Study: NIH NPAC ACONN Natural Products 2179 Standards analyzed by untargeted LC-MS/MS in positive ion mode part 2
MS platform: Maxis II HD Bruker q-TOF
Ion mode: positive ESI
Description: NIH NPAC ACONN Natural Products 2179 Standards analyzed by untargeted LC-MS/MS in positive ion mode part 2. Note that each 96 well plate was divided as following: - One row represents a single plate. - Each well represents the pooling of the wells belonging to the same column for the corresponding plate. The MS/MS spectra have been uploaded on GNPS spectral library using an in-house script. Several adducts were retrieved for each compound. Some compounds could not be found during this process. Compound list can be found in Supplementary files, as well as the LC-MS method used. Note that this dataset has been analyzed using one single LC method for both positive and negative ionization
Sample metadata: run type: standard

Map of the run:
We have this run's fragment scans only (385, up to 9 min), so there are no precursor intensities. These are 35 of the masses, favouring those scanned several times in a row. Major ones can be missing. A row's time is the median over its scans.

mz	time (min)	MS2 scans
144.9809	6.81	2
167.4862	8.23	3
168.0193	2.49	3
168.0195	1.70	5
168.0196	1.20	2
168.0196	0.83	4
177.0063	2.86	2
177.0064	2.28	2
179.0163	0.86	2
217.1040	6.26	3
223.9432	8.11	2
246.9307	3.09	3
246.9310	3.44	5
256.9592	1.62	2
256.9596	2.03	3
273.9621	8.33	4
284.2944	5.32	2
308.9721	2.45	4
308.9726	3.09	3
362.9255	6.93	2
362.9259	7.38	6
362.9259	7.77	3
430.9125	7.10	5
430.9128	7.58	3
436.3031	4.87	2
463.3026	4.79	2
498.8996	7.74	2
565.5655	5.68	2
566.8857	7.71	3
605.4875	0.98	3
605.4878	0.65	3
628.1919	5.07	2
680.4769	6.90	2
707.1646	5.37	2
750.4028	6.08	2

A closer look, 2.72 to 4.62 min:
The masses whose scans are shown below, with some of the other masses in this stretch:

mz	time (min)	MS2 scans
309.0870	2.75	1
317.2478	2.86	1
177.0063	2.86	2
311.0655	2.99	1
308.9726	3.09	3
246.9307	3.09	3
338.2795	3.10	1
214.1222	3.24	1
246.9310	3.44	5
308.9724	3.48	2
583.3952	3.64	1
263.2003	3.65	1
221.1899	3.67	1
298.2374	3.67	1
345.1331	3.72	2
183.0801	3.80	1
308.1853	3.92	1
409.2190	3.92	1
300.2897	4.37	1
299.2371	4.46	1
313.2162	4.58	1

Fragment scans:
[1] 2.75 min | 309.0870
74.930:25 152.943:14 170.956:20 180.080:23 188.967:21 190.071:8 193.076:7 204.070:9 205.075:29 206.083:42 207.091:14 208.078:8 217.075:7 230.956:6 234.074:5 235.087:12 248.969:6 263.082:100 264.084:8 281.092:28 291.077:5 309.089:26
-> Ion C17H13N2O4+, likely [M+H]+ of C17H12N2O4; structure open.
Candidates for C17H12N2O4 [M+H]+, with the chance of each: 52% Flazin, O=C(O)c1cc2c([nH]c3ccccc32)c(-c2ccc(CO)o2)n1; 3% O=C1c2ncccc2-c2[nH]c(=O)c3cc(CO)c(CO)cc3c21; 45% other

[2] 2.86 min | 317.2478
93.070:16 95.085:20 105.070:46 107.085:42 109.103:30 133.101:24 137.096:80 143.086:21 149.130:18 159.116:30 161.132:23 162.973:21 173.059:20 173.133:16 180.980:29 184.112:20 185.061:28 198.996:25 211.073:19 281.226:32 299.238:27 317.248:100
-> Composition C21H33O2+; not identified further.

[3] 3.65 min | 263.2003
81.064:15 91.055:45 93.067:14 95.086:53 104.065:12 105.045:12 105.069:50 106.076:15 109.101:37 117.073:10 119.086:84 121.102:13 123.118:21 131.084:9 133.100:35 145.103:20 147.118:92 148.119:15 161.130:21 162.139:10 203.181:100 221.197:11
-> Composition C17H27O2+; not identified further. Likely class: Prenol lipids.

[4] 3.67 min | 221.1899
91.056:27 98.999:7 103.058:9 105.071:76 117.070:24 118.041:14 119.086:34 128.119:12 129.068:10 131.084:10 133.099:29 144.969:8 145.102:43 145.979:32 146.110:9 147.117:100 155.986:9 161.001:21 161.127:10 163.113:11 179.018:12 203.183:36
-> Composition C15H25O+; not identified further.
Candidates for C15H26O2 [M+H-H2O]+, with the chance of each: 22% jaeschkeanadiol, CC1=CCC2(C)CCC(O)(C(C)C)C2C(O)C1; 78% other

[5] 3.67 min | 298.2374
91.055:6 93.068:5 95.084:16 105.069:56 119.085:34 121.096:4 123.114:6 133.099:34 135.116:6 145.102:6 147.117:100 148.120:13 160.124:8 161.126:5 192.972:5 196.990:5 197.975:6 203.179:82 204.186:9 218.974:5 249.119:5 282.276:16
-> Best structure, with high confidence: C=C1C(OC(C)=O)CCC2(C)CCC(C(C)(C)O)CC12 (C17H28O3, [M+NH4]+). Likely class: Prenol lipids.
Candidates for C17H28O3 [M+NH4]+, with the chance of each: 100% C=C1C(OC(C)=O)CCC2(C)CCC(C(C)(C)O)CC12; 0% other

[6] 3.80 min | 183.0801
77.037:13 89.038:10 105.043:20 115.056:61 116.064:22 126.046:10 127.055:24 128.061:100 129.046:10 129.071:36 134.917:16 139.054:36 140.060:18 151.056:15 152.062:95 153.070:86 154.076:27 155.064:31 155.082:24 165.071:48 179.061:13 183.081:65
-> Composition C13H11O+; not identified further.

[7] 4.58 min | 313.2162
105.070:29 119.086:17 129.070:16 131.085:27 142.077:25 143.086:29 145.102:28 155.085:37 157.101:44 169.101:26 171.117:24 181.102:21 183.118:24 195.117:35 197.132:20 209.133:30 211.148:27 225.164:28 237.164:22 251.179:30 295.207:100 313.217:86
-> Composition C21H29O2+; not identified further.
Candidates, with the chance of each: 23% CC(=O)C1(O)CCC2C3C(O)CC4=CC(O)CCC4(C)C3CCC21C as [M+H-2H2O]+; 9% CC(=O)C1(O)CCC2C3=CC=C4CC(O)CCC4(C)C3CCC21C as [M+H-H2O]+; 6% CC(=O)C1(O)CCC2C3CC(O)C45CC4CCC5(C)C3C(O)CC21C as [M+H-2H2O]+; 62% other

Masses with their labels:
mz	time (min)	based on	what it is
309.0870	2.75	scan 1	probably C17H12N2O4 [M+H]+
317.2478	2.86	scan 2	C21H33O2+
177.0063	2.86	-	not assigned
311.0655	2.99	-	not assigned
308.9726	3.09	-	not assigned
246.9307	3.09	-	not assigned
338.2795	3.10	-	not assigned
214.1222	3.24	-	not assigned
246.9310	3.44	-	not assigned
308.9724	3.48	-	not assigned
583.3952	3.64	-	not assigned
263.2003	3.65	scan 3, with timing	probably [M+H-H2O]+ of the molecule that gives 298.2374 (C=C1C(OC(C)=O)CCC2(C)CCC(C(C)(C)O)CC12)
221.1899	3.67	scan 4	C15H25O+
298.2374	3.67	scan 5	C=C1C(OC(C)=O)CCC2(C)CCC(C(C)(C)O)CC12, C17H28O3 [M+NH4]+
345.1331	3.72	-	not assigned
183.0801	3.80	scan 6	C13H11O+
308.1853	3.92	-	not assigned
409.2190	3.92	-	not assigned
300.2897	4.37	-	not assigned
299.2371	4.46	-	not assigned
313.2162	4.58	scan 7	C21H29O2+

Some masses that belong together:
- At 3.67 min, 2 masses probably come from one molecule, C=C1C(OC(C)=O)CCC2(C)CCC(C(C)(C)O)CC12 (C17H28O3): 298.2374 [M+NH4]+ and 263.2003 [M+H-H2O]+.